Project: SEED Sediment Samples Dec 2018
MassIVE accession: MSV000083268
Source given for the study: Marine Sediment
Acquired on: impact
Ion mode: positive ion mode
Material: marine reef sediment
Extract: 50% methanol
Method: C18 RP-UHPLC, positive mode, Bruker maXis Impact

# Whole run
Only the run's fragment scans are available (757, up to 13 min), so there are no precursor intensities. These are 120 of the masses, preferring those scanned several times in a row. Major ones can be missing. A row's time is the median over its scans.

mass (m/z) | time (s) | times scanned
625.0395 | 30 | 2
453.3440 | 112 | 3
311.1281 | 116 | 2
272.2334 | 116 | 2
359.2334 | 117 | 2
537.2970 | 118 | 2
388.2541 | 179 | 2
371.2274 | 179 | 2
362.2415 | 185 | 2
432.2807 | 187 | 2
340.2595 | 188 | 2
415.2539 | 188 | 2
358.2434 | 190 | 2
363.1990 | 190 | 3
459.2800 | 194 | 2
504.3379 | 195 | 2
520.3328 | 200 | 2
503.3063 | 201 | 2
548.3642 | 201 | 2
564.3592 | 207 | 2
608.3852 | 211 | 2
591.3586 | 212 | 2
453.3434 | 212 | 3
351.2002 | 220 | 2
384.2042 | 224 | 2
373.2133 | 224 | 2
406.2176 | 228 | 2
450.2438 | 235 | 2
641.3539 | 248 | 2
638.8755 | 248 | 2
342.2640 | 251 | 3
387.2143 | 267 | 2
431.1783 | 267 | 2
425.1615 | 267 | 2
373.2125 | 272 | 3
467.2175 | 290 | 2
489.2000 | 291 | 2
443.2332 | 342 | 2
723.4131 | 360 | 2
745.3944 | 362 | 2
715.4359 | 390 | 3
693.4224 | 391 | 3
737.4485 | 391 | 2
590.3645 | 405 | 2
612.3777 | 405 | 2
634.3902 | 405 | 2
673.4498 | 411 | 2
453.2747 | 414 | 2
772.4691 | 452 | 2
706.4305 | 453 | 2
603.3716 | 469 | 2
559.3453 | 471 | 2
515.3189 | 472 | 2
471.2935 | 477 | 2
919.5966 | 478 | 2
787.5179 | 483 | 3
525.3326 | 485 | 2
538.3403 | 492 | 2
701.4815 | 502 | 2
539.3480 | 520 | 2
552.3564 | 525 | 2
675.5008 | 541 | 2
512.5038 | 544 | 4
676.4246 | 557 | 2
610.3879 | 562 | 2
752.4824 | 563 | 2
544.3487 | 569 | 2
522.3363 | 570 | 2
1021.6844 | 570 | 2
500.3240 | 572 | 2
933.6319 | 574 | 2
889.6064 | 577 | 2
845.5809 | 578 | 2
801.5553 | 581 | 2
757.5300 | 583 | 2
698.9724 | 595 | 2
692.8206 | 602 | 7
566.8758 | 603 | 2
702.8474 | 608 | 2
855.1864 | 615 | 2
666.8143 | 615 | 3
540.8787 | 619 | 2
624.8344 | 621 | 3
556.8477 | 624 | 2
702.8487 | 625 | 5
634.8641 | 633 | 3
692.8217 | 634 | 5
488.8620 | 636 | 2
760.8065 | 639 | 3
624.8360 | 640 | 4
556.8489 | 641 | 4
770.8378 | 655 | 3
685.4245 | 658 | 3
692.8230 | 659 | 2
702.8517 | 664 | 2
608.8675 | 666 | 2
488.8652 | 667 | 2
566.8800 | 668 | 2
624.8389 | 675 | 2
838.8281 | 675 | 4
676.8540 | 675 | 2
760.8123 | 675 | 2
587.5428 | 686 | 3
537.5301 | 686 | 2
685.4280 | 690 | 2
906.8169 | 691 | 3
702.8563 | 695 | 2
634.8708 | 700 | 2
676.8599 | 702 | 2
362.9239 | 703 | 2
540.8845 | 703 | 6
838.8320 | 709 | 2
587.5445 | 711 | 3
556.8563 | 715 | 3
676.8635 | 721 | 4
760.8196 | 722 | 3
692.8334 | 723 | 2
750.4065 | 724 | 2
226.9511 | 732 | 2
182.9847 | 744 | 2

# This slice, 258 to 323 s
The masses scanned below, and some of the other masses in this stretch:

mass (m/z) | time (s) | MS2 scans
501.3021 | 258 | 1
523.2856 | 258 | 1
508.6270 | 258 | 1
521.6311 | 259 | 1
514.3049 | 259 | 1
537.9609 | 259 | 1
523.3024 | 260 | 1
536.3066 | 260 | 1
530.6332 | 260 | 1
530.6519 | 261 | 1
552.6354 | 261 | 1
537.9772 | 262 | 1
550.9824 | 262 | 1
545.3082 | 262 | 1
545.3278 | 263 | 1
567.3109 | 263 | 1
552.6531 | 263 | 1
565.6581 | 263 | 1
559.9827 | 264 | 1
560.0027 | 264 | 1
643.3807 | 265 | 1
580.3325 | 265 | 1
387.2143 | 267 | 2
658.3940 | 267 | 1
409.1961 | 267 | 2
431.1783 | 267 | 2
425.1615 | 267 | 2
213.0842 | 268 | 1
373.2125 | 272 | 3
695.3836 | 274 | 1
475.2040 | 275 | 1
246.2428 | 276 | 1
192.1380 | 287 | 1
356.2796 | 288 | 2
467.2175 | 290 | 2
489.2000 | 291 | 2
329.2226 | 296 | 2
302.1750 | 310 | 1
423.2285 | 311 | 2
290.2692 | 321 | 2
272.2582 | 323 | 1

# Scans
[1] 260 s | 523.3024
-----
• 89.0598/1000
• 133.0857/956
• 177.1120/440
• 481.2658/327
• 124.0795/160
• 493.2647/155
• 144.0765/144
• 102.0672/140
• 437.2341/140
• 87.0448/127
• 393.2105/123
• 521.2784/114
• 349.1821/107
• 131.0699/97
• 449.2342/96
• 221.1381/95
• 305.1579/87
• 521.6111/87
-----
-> Low-mass fragments fit 144.0765 C5H10N3O2+, 133.0857 C6H13O3+, 131.0699 C6H11O3+, 89.0598 C4H9O2+. Commonly read as 133.0857 (polyethylene glycol unit), 89.0598 (polyethylene glycol unit), though other structures fit.

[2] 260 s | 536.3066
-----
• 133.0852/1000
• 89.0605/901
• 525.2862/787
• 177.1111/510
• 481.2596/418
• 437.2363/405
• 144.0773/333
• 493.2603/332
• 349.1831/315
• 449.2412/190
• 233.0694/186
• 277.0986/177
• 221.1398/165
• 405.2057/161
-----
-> Tentative composition C23H47NNaO11+. This ion alone may not settle the call.
Peaks: 493.2603 = C21H42NaO11+ (loss of C2H5N); 437.2363 = C18H38NaO10+ (loss of C5H9NO); 349.1831 = C14H30NaO8+ (loss of C9H17NO3); 133.0852 = C6H13O3+; 89.0605 = C4H9O2+

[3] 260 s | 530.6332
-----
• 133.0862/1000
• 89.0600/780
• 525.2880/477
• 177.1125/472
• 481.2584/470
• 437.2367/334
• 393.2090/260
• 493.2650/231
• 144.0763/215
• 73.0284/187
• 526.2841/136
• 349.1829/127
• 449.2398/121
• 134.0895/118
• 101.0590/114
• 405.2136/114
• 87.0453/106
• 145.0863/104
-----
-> Low-mass fragments fit 145.0863 C7H13O3+, 144.0763 C5H10N3O2+, 133.0862 C6H13O3+, 89.0600 C4H9O2+, 73.0284 C3H5O2+. Commonly read as 133.0862 (polyethylene glycol unit), 89.0600 (polyethylene glycol unit), though other structures fit.

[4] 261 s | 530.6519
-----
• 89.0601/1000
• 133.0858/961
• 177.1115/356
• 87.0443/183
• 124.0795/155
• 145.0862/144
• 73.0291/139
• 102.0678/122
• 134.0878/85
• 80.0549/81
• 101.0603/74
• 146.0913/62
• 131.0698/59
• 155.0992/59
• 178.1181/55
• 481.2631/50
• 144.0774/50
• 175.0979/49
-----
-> Low-mass fragments fit 145.0862 C7H13O3+, 133.0858 C6H13O3+, 89.0601 C4H9O2+, 87.0443 C4H7O2+. Commonly read as 133.0858 (polyethylene glycol unit), 89.0601 (polyethylene glycol unit), though other structures fit.

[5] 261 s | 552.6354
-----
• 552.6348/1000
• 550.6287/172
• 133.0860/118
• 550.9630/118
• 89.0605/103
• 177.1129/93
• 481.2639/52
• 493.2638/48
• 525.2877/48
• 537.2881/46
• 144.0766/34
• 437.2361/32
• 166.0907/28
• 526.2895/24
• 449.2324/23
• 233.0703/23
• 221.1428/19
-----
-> Low-mass fragments fit 144.0766 C5H10N3O2+, 133.0860 C6H13O3+. Commonly read as 133.0860 (polyethylene glycol unit), though other structures fit.

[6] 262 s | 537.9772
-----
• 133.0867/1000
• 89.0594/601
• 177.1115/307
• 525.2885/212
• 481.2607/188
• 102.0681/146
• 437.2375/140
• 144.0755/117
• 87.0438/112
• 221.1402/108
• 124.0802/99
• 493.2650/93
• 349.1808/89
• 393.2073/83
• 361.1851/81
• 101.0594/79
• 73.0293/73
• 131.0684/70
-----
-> Low-mass fragments fit 101.0594 C5H9O2+, 89.0594 C4H9O2+, 87.0438 C4H7O2+. Commonly read as 89.0594 (polyethylene glycol unit), though other structures fit.

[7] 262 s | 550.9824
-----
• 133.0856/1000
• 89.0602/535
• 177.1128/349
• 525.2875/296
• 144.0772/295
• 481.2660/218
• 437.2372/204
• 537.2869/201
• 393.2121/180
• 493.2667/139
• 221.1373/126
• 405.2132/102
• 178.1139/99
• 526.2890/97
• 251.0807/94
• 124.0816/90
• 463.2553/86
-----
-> Low-mass fragments fit 133.0856 C6H13O3+, 89.0602 C4H9O2+. Commonly read as 133.0856 (polyethylene glycol unit), 89.0602 (polyethylene glycol unit), though other structures fit.

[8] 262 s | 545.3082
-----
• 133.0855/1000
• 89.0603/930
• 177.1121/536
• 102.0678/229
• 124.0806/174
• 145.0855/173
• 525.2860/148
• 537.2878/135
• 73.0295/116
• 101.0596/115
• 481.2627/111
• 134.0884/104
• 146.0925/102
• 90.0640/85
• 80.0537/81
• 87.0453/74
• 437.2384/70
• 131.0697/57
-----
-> Low-mass fragments fit 146.0925 C5H12N3O2+, 145.0855 C7H13O3+, 101.0596 C5H9O2+.

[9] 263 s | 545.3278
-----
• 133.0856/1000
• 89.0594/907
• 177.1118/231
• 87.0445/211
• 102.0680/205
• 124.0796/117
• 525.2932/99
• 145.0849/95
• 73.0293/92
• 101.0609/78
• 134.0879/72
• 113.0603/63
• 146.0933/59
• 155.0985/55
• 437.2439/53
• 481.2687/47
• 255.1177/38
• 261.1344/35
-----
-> Low-mass fragments fit 133.0856 C6H13O3+, 89.0594 C4H9O2+, 87.0445 C4H7O2+. Commonly read as 133.0856 (polyethylene glycol unit), 89.0594 (polyethylene glycol unit), though other structures fit.

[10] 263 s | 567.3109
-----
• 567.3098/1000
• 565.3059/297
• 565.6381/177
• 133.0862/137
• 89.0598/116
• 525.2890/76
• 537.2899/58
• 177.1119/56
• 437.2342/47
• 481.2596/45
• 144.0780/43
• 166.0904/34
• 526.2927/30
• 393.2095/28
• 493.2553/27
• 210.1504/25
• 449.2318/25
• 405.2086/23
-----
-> Low-mass fragments fit 133.0862 C6H13O3+, 89.0598 C4H9O2+. Commonly read as 133.0862 (polyethylene glycol unit), 89.0598 (polyethylene glycol unit), though other structures fit.

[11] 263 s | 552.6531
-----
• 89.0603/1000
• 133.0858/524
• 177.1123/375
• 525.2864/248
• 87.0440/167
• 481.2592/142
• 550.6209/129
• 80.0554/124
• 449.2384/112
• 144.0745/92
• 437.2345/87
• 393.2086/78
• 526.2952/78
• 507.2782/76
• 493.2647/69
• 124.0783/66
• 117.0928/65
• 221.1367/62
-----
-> Low-mass fragments fit 133.0858 C6H13O3+, 87.0440 C4H7O2+. Commonly read as 133.0858 (polyethylene glycol unit), though other structures fit.

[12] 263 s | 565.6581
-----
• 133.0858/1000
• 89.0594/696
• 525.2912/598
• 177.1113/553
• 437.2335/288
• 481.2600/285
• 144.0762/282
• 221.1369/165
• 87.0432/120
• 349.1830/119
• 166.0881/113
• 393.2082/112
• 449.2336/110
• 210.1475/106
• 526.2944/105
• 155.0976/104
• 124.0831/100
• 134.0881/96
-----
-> Low-mass fragments fit 144.0762 C5H10N3O2+, 133.0858 C6H13O3+, 89.0594 C4H9O2+. Commonly read as 133.0858 (polyethylene glycol unit), 89.0594 (polyethylene glycol unit), though other structures fit.

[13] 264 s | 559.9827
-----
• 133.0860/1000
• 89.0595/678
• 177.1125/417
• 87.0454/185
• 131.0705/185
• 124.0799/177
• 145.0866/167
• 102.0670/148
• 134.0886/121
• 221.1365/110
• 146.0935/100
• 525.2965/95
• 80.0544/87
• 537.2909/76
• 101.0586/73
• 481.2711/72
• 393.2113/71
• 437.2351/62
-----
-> Low-mass fragments fit 133.0860 C6H13O3+, 131.0705 C6H11O3+, 89.0595 C4H9O2+. Commonly read as 133.0860 (polyethylene glycol unit), 89.0595 (polyethylene glycol unit), though other structures fit.

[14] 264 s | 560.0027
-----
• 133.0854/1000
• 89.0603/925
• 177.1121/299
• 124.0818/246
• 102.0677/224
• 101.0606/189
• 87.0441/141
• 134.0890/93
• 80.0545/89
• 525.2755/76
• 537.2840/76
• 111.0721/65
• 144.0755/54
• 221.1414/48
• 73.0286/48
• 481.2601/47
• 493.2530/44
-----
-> Low-mass fragments fit 89.0603 C4H9O2+, 87.0441 C4H7O2+. Commonly read as 89.0603 (polyethylene glycol unit), though other structures fit.

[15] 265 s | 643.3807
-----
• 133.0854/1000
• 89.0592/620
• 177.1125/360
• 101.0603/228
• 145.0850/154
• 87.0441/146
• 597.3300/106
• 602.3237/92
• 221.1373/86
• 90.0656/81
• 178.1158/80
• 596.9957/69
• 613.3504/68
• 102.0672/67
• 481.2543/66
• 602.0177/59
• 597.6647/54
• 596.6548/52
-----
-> Tentative composition C32H55N2O11+. The call may need more than this one scan.
Peaks: 481.2543 = C24H37N2O8+ (loss of C8H18O3); 177.1125 = C8H17O4+; 145.0850 = C7H13O3+; 133.0854 = C6H13O3+; 101.0603 = C5H9O2+; 89.0592 = C4H9O2+; 87.0441 = C4H7O2+
Candidates for C32H51NO11 [M+NH4]+, with the chance of each: 0.18 Glycochenodeoxycholic acid 3-glucuronide, CC(CCC(=O)NCC(=O)O)C1CCC2C3C(O)CC4CC(OC5OC(C(=O)O)C(O)C(O)C5O)CCC4(C)C3CCC12C; 0.82 not listed

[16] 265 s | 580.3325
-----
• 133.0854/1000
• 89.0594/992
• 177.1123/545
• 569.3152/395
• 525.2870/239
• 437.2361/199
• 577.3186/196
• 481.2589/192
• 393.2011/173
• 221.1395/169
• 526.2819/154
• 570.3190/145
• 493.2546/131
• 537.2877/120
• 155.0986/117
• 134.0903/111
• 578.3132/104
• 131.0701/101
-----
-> Low-mass fragments fit 131.0701 C6H11O3+, 89.0594 C4H9O2+. Commonly read as 89.0594 (polyethylene glycol unit), though other structures fit.

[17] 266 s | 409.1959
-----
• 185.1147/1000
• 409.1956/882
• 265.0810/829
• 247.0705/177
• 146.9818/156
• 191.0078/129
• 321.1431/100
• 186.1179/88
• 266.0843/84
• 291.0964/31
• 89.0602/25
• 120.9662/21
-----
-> Tentatively bis[2-(2-butoxyethoxy)ethyl] hydrogen phosphate, CCCCOCCOCCOP(=O)(O)OCCOCCOCCCC (C16H35O8P, [M+Na]+). Class: Organic phosphoric acids and derivatives.
Peaks: 409.1956 = C16H35NaO8P+ (precursor); 321.1431 = C12H27NaO6P+ (loss of C4H8O2); 265.0810 = C8H19NaO6P+ (loss of C8H16O2); 247.0705 = C8H17NaO5P+ (loss of C8H18O3); 191.0078 = C4H9NaO5P+; 185.1147 = C8H18NaO3+; 146.9818 = C2H5NaO4P+
Candidates for C16H35O8P [M+Na]+, with the chance of each: 0.69 bis[2-(2-butoxyethoxy)ethyl] hydrogen phosphate, CCCCOCCOCCOP(=O)(O)OCCOCCOCCCC; 0.31 not listed

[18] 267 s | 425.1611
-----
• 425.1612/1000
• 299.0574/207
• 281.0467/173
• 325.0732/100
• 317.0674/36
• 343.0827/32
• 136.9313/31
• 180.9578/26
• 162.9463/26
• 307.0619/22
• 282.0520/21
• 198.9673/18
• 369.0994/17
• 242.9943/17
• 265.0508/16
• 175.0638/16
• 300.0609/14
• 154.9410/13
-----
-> Reads as metal adduct ion.

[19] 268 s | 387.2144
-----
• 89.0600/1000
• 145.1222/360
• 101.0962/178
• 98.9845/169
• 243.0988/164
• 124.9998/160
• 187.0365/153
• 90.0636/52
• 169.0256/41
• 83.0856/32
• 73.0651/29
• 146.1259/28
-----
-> Appears at about the same time as scan 17, and together they fit one molecule, C16H35O8P, as [M+Na]+ there and [M+H]+ here. [M+H]+ of C16H35O8P, probably bis[2-(2-butoxyethoxy)ethyl] hydrogen phosphate, CCCCOCCOCCOP(=O)(O)OCCOCCOCCCC. Class: Organic phosphoric acids and derivatives.
Peaks: 243.0988 = C8H20O6P+ (*OP(=O)(O)OCCOCCOCCCC); 187.0365 = C4H12O6P+; 169.0256 = C4H10O5P+; 145.1222 = C8H17O2+ (*CCOCCOCCCC); 124.9998 = C2H6O4P+; 101.0962 = C6H13O+ (*CCOCCCC); 98.9845 = H4O4P+; 89.0600 = C4H9O2+
Candidates for C16H35O8P [M+H]+, with the chance of each: 0.70 bis[2-(2-butoxyethoxy)ethyl] hydrogen phosphate, CCCCOCCOCCOP(=O)(O)OCCOCCOCCCC; 0.30 not listed

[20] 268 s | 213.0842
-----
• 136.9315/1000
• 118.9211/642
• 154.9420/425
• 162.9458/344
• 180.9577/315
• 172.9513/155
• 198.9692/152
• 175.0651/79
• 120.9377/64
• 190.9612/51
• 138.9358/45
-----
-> Reads as inorganic or metal-containing ion.

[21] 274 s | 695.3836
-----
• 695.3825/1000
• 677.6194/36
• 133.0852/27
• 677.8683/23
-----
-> Composition C31H60NaO15+; not identified further. This ion alone may not settle the call.

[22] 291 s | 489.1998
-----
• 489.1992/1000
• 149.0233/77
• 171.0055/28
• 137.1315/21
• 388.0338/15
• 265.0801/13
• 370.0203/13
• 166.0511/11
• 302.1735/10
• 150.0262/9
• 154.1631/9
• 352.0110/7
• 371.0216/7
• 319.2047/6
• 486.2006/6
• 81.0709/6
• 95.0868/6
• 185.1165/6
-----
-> Tentative composition C26H30N2NaO6+. A better scan would help confirm this.
Peaks: 489.1992 = C26H30N2NaO6+ (precursor); 319.2047 = C23H27O+ (loss of C3H3N2NaO5); 302.1735 = C16H25NNaO3+ (loss of C10H5NO3); 265.0801 = C10H14N2NaO5+; 185.1165 = C10H17O3+; 166.0511 = C9H7N2Na+•; 149.0233 = C8H5O3+; 137.1315 = C10H17+

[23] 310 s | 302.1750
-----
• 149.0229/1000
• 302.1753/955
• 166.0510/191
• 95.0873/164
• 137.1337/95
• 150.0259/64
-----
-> Formula candidates: C18H24NO3+ 0.47.

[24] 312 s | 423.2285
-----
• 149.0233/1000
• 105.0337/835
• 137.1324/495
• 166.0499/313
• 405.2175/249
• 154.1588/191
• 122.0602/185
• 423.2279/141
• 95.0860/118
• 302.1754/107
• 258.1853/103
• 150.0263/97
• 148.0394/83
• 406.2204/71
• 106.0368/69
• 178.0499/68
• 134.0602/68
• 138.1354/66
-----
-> Ion C25H31N2O4+, likely [M+H]+ of C25H30N2O4; structure open. Class: Benzene and substituted derivatives.
Peaks: 423.2279 = C25H31N2O4+ (precursor); 405.2175 = C25H29N2O3+ (loss of H2O); 302.1754 = C18H24NO3+ (loss of C7H7NO); 258.1853 = C17H24NO+ (loss of C8H7NO3); 178.0499 = C9H8NO3+; 166.0499 = C8H8NO3+; 154.1588 = C10H20N+; 149.0233 = C8H5O3+; 148.0394 = C8H6NO2+; 137.1324 = C10H17+; 134.0602 = C8H8NO+; 122.0602 = C7H8NO+; 105.0337 = C7H5O+; 95.0860 = C7H11+

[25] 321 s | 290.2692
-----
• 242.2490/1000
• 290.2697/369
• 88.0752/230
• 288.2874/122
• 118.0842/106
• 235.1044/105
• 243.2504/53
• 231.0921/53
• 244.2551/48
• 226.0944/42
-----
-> Tentative composition C16H36NO3+.

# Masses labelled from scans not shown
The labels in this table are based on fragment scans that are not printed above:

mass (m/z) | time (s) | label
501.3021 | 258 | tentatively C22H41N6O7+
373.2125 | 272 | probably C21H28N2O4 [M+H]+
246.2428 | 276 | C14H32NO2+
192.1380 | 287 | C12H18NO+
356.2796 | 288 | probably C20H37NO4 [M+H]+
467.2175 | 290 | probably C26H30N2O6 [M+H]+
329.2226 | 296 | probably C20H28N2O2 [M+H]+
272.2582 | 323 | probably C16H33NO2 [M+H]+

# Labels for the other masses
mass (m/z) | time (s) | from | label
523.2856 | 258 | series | probably an ethoxylated polymer, in a series with steps of C2H4O
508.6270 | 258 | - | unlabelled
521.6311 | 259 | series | probably an ethoxylated polymer, in a series with steps of C2H4O
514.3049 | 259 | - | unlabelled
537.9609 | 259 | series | probably an ethoxylated polymer, in a series with steps of C2H4O
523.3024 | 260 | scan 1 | unlabelled
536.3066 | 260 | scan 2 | tentatively C23H47NNaO11+, in a PEG-type series, so probably a contaminant
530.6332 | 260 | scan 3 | unlabelled
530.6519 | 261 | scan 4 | unlabelled
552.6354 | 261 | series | probably an ethoxylated polymer, in a series with steps of C2H4O
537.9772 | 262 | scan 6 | unlabelled
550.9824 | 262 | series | probably an ethoxylated polymer, in a series with steps of C2H4O
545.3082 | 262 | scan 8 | unlabelled
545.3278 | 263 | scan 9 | unlabelled
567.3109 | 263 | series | probably an ethoxylated polymer, in a series with steps of C2H4O
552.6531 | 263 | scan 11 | unlabelled
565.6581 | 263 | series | probably an ethoxylated polymer, in a series with steps of C2H4O
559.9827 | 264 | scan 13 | unlabelled
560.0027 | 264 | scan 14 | unlabelled
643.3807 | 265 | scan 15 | tentatively C32H55N2O11+
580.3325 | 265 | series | probably an ethoxylated polymer, in a series with steps of C2H4O
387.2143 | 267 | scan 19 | likely bis[2-(2-butoxyethoxy)ethyl] hydrogen phosphate, C16H35O8P [M+H]+, usually a lab contaminant
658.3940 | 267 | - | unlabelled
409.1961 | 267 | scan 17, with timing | probably [M+Na]+ of the molecule that gives 387.2143 (C16H35O8P), usually a lab contaminant
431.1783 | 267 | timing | probably [M+2Na-H]+ of the molecule that gives 387.2143 (C16H35O8P), usually a lab contaminant
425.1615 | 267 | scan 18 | probably a metal adduct ion
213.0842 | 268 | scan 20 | probably an inorganic or metal-containing ion
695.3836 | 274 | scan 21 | probably C31H60NaO15+
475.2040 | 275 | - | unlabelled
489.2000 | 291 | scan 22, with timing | probably [M+Na]+ of the molecule that gives 467.2175 (C26H30N2O6)
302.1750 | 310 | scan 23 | unlabelled
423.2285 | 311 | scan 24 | probably C25H30N2O4 [M+H]+
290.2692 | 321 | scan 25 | tentatively C16H36NO3+

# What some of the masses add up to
- At 267 s, 3 masses probably come from one molecule, likely bis[2-(2-butoxyethoxy)ethyl] hydrogen phosphate (C16H35O8P), usually a lab contaminant: 387.2143 [M+H]+, 409.1961 [M+Na]+ and 431.1783 [M+2Na-H]+.
- At 290 s, 2 masses probably come from one molecule, C26H30N2O6: 467.2175 [M+H]+ and 489.2000 [M+Na]+.